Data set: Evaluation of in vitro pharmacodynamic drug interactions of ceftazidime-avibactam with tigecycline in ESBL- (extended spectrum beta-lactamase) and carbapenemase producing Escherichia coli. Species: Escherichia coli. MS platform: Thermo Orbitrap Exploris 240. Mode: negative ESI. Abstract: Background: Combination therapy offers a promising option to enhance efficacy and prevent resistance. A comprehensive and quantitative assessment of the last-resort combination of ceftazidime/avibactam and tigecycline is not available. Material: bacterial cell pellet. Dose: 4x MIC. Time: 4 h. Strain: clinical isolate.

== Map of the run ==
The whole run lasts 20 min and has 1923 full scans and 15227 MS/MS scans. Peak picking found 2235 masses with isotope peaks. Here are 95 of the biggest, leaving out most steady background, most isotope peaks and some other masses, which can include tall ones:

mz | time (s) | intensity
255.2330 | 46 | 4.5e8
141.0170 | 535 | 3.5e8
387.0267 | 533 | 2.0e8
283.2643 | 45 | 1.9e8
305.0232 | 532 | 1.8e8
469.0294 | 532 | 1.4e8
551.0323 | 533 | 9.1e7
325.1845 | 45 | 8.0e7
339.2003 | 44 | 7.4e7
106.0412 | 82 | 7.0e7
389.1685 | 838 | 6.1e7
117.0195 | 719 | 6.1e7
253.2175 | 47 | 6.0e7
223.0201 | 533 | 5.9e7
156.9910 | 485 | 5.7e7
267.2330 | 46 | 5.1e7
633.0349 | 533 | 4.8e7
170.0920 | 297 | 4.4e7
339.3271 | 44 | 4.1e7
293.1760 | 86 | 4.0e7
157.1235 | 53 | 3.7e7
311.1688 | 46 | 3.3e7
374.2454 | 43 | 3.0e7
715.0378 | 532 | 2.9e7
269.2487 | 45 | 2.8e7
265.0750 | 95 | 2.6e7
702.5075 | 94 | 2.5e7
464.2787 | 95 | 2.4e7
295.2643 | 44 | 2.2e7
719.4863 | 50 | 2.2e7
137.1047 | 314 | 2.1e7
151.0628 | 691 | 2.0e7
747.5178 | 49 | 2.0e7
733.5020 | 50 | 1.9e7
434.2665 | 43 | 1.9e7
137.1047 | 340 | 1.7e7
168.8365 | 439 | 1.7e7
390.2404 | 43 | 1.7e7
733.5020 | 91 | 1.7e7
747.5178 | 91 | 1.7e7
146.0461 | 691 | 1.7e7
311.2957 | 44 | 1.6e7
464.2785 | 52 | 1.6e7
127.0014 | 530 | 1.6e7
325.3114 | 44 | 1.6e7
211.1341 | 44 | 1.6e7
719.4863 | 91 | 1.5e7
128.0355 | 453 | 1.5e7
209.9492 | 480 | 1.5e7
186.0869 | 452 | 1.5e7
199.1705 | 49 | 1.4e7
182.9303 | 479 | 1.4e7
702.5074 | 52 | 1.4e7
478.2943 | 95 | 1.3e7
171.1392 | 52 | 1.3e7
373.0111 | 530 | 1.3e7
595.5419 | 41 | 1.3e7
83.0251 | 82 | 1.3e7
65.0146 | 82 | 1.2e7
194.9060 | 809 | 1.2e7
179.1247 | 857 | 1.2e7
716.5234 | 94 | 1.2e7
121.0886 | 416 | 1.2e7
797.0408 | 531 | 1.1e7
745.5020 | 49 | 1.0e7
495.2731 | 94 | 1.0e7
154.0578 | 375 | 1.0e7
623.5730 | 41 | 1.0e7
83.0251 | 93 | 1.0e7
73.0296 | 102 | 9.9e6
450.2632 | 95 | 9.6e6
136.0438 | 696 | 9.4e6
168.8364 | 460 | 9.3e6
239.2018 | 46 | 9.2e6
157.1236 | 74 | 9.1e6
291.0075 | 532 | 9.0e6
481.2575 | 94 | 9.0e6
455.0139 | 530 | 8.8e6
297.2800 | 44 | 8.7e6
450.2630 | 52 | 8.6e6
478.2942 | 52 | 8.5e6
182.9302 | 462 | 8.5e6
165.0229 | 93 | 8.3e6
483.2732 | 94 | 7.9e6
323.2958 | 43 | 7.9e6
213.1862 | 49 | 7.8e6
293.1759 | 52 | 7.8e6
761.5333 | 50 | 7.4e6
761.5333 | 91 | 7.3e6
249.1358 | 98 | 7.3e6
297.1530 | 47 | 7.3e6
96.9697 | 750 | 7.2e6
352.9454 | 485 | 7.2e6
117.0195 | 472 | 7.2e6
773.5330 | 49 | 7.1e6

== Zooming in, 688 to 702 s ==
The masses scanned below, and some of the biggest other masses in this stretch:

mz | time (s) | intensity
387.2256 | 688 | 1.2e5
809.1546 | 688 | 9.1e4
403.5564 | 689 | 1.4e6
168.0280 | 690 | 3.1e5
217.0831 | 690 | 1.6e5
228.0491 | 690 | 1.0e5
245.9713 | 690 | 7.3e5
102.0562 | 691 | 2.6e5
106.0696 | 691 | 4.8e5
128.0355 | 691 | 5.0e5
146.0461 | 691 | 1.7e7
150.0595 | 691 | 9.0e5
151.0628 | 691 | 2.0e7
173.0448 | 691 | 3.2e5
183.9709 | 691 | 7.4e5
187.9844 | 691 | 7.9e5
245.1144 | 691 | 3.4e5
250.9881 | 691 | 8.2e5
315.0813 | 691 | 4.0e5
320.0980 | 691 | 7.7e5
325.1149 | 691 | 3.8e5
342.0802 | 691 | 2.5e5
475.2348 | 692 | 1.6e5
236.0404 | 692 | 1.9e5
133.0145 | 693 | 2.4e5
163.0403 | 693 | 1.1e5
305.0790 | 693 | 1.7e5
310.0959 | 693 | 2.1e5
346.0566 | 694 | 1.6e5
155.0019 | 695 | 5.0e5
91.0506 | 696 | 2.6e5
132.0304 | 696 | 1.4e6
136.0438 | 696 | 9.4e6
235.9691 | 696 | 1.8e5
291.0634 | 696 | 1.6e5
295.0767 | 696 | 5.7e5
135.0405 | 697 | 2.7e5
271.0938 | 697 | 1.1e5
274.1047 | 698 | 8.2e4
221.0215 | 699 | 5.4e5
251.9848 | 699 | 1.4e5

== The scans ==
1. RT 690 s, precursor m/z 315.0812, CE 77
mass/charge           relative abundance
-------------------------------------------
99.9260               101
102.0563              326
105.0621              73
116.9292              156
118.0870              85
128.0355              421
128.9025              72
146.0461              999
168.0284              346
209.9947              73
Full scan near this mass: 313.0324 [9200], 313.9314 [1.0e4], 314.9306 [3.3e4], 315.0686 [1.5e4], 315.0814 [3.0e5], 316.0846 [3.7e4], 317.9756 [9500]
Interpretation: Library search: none. No formula scored well.

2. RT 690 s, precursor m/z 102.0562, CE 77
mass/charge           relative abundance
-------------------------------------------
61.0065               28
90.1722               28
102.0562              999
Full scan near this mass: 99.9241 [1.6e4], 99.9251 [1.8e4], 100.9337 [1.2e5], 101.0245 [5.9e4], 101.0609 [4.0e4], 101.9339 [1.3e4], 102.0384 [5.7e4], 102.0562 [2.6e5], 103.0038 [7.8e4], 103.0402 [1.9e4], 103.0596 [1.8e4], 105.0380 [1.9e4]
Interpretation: Ion formula C4H8NO2-; adduct and structure open. This scan alone may not settle the call.

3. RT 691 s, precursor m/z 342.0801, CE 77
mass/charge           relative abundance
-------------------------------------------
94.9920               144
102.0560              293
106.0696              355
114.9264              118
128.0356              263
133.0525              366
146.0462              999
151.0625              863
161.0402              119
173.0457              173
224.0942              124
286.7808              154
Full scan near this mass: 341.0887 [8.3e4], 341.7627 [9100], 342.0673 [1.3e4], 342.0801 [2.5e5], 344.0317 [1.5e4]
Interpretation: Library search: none. No formula scored well.

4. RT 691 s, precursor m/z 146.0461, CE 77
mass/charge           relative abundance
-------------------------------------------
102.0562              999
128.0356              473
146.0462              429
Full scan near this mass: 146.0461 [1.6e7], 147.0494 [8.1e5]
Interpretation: [M-H]- of C5H9NO4: glutamic acid, NC(CCC(=O)O)C(=O)O. Confidence 0.96. Class: Carboxylic acids and derivatives.
Peaks: 146.0462: precursor; 128.0356: C5H6NO3- loss of H2O; 102.0562: C4H8NO2- loss of CO2
Possible structures for C5H9NO4 [M-H]- (probability): glutamic acid, NC(CCC(=O)O)C(=O)O 0.96; something else 0.04

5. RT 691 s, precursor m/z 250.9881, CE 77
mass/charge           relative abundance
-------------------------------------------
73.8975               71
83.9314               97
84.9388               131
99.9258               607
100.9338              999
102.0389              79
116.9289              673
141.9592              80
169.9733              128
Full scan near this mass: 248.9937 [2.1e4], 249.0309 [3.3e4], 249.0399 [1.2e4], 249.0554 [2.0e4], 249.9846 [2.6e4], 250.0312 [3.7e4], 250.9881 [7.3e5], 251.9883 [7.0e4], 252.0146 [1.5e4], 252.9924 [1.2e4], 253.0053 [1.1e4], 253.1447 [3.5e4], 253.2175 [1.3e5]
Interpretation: Reads as inorganic or metal-containing ion. Confidence 0.80.

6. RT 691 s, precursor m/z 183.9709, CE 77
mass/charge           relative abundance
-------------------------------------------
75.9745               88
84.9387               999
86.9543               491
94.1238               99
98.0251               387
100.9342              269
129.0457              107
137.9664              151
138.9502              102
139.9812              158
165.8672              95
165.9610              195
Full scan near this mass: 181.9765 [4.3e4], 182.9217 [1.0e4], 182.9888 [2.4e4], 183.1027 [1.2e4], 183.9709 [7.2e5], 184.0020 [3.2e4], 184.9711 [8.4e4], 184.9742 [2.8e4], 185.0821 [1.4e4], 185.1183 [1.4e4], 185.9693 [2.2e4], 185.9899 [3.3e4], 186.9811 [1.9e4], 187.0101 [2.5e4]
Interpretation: Reads as inorganic or metal-containing ion. Confidence 0.80.

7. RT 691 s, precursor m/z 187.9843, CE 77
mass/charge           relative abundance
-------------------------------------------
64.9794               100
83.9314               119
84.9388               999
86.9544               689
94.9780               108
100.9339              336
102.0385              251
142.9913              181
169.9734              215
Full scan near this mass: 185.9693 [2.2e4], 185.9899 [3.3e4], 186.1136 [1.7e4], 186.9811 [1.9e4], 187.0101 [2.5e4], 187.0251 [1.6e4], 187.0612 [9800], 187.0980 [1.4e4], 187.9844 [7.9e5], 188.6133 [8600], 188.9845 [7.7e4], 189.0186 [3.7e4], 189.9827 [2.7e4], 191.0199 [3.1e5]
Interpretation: Reads as inorganic or metal-containing ion. Confidence 0.80.

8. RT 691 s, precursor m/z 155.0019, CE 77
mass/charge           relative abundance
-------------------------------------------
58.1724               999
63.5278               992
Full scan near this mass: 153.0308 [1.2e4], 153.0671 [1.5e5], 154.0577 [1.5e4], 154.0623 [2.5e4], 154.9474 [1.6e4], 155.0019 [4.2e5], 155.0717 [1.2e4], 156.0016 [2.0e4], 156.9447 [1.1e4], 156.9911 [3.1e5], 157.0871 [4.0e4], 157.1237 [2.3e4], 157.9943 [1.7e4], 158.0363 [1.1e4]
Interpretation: Best ion formula, uncertain: C3H7O5S-. This scan alone may not settle the call. Some main peaks are unassigned, so the spectrum may be mixed.

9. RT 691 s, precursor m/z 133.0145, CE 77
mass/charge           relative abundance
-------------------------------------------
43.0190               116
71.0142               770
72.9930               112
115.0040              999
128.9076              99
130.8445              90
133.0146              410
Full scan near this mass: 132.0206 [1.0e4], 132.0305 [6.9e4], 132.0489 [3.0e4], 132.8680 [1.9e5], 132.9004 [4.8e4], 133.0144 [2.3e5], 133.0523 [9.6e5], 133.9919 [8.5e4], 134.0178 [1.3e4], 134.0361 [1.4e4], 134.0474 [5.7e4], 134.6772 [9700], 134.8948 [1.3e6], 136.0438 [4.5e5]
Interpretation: Ion formula C4H5O5-; adduct and structure open. Confidence 1.00.
Peaks: 133.0146: precursor; 115.0040: C4H3O4- loss of H2O; 72.9930: C2HO3- loss of C2H4O2; 71.0142: C3H3O2- loss of CH2O3; 43.0190: C2H3O- loss of C2H2O4

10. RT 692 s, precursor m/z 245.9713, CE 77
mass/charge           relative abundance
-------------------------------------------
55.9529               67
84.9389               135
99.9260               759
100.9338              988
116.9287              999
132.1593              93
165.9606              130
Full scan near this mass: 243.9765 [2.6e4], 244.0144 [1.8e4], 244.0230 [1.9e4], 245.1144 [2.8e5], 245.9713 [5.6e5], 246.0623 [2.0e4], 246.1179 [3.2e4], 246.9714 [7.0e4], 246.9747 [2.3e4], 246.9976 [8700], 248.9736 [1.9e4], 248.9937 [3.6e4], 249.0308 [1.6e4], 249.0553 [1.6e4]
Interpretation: Reads as inorganic or metal-containing ion. Confidence 0.80.

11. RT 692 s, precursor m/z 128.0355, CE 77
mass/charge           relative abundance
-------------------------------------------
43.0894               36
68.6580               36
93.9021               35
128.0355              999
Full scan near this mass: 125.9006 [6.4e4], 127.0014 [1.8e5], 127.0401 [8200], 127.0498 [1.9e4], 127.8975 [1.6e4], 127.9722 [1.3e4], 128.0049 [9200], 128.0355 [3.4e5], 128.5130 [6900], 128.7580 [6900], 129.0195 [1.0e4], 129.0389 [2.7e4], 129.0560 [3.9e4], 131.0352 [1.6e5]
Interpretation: Appears at about the same time as scan 4, whose fragments include this mass, so it may be a piece formed before the scan. Without that clue: Ion formula C5H6NO3-; adduct and structure open. This scan alone may not settle the call.

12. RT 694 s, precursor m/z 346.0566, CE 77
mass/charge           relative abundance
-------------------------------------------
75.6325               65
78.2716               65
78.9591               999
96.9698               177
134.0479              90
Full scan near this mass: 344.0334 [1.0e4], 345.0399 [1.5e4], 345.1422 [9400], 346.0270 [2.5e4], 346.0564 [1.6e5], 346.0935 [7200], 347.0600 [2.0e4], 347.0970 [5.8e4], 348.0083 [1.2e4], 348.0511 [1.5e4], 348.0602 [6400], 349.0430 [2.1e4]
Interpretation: Likely adenosine 5'-monophosphate, Nc1ncnc2c1ncn2C1OC(COP(=O)(O)O)C(O)C1O (C10H14N5O7P, [M-H]-). Confidence 0.86. Class: Purine nucleotides.
Peaks: 134.0479: C5H4N5- deprotonated adenine; 96.9698: H2O4P- dihydrogen phosphate; 78.9591: O3P- metaphosphate
Possible structures for C10H14N5O7P [M-H]- (probability): adenosine 5'-monophosphate, Nc1ncnc2c1ncn2C1OC(COP(=O)(O)O)C(O)C1O 0.86; something else 0.14

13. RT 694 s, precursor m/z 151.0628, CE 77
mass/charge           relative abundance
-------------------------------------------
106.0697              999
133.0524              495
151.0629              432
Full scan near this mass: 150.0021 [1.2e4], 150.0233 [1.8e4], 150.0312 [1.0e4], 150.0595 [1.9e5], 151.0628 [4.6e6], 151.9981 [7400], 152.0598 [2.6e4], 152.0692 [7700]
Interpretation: Best ion formula, uncertain: C6H7N4O-. This scan alone may not settle the call. Some main peaks are unassigned, so the spectrum may be mixed.

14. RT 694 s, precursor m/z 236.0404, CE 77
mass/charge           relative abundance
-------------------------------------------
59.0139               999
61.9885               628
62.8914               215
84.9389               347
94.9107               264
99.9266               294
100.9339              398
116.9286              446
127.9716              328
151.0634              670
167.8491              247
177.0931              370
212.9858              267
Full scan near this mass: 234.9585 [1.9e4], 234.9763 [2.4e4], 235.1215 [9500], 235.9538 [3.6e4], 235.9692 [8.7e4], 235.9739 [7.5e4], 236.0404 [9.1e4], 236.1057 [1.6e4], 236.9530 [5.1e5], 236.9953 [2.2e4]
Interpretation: Reads as inorganic or metal-containing ion. Confidence 0.65. The spectrum may be mixed.

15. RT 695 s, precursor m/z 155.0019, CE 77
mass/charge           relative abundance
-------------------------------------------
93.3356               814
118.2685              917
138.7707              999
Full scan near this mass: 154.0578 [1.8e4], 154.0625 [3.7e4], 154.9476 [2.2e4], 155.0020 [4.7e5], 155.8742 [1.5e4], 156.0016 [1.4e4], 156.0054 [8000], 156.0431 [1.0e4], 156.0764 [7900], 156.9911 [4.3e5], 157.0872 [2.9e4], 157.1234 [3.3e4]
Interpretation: Best ion formula, uncertain: C3H7O5S-. This scan alone may not settle the call. Some main peaks are unassigned, so the spectrum may be mixed.

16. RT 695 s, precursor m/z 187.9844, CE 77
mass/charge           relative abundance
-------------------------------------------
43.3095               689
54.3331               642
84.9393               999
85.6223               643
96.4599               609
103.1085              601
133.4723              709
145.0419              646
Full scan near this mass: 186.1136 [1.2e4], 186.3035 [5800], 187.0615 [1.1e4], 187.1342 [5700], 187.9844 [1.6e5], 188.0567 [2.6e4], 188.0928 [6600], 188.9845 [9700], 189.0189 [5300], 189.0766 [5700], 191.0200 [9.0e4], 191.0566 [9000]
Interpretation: Reads as inorganic or metal-containing ion. This scan alone may not settle the call. Confidence 0.78.

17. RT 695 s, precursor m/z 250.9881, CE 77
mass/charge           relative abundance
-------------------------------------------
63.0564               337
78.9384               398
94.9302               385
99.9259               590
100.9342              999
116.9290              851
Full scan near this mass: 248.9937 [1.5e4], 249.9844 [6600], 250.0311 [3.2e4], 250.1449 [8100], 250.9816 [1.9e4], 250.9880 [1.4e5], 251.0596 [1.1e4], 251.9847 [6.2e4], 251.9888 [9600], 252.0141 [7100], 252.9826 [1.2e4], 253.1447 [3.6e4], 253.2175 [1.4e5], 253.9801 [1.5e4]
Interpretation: Reads as inorganic or metal-containing ion. Confidence 0.80.

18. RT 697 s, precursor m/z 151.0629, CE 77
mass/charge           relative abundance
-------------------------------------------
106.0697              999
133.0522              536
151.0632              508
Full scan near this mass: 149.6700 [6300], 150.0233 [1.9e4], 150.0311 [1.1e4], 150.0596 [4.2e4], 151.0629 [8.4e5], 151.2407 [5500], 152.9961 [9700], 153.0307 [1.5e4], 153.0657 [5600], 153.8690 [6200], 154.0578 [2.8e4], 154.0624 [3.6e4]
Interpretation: Best ion formula, uncertain: C6H7N4O-.

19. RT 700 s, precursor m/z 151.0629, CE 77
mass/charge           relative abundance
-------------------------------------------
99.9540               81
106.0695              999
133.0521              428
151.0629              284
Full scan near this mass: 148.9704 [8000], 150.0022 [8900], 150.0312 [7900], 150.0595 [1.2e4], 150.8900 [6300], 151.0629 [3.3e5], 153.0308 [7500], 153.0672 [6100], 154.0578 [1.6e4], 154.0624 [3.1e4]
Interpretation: Best ion formula, uncertain: C6H7N4O-. Some main peaks are unassigned, so the spectrum may be mixed.

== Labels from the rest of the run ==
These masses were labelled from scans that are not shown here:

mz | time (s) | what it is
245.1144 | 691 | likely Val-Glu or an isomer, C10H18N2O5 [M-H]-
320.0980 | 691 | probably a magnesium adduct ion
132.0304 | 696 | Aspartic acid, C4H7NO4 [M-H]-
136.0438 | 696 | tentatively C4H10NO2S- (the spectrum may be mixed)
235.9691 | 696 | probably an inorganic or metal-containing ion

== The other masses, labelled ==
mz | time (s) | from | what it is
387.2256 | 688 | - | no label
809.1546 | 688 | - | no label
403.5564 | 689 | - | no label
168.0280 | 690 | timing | probably [M+Na-2H]- of the molecule that gives 146.0461 (glutamic acid)
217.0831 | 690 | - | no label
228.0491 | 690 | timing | probably [M-H+CH3COONa]- of the molecule that gives 146.0461 (glutamic acid)
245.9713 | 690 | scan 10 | probably an inorganic or metal-containing ion
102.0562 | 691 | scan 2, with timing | C4H8NO2-, probably an in-source fragment of the molecule that gives 146.0461 (glutamic acid)
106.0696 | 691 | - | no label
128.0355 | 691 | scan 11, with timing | C5H6NO3-, probably an in-source fragment of the molecule that gives 146.0461 (glutamic acid)
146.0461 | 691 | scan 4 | glutamic acid, C5H9NO4 [M-H]-
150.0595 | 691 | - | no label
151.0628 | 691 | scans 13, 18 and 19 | tentatively C6H7N4O- (the spectrum may be mixed), which with 173.0448 and 325.1149 fits [M-H]- of C6H8N4O
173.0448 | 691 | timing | probably [M+Na-2H]- of the molecule that gives 151.0628 (tentatively C6H8N4O)
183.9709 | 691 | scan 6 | probably an inorganic or metal-containing ion
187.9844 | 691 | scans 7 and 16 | probably an inorganic or metal-containing ion
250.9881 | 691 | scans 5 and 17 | probably an inorganic or metal-containing ion
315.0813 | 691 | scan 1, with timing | probably [2M+Na-2H]- of the molecule that gives 146.0461 (glutamic acid)
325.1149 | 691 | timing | probably [2M+Na-2H]- of the molecule that gives 151.0628 (tentatively C6H8N4O)
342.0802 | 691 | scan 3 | no label
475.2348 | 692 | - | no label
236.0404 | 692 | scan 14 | probably an inorganic or metal-containing ion
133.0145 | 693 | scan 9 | C4H5O5-
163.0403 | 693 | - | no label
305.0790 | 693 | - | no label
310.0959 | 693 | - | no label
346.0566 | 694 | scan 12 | likely adenosine 5'-monophosphate, C10H14N5O7P [M-H]-
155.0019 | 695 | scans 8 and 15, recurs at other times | tentatively C3H7O5S- (the spectrum may be mixed) (perhaps background, or a peak's tail)
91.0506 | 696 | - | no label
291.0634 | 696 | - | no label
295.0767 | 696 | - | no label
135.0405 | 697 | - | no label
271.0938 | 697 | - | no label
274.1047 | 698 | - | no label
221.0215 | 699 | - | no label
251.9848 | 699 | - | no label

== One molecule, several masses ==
- At 691 s, 6 masses probably come from one molecule, glutamic acid (C5H9NO4): 146.0461 [M-H]-, 168.0280 [M+Na-2H]-, 228.0491 [M-H+CH3COONa]-, 315.0813 [2M+Na-2H]-, 102.0562 fragment and 128.0355 fragment.
- At 691 s, 3 masses probably come from one molecule, C6H8N4O: 151.0628 [M-H]-, 173.0448 [M+Na-2H]- and 325.1149 [2M+Na-2H]-.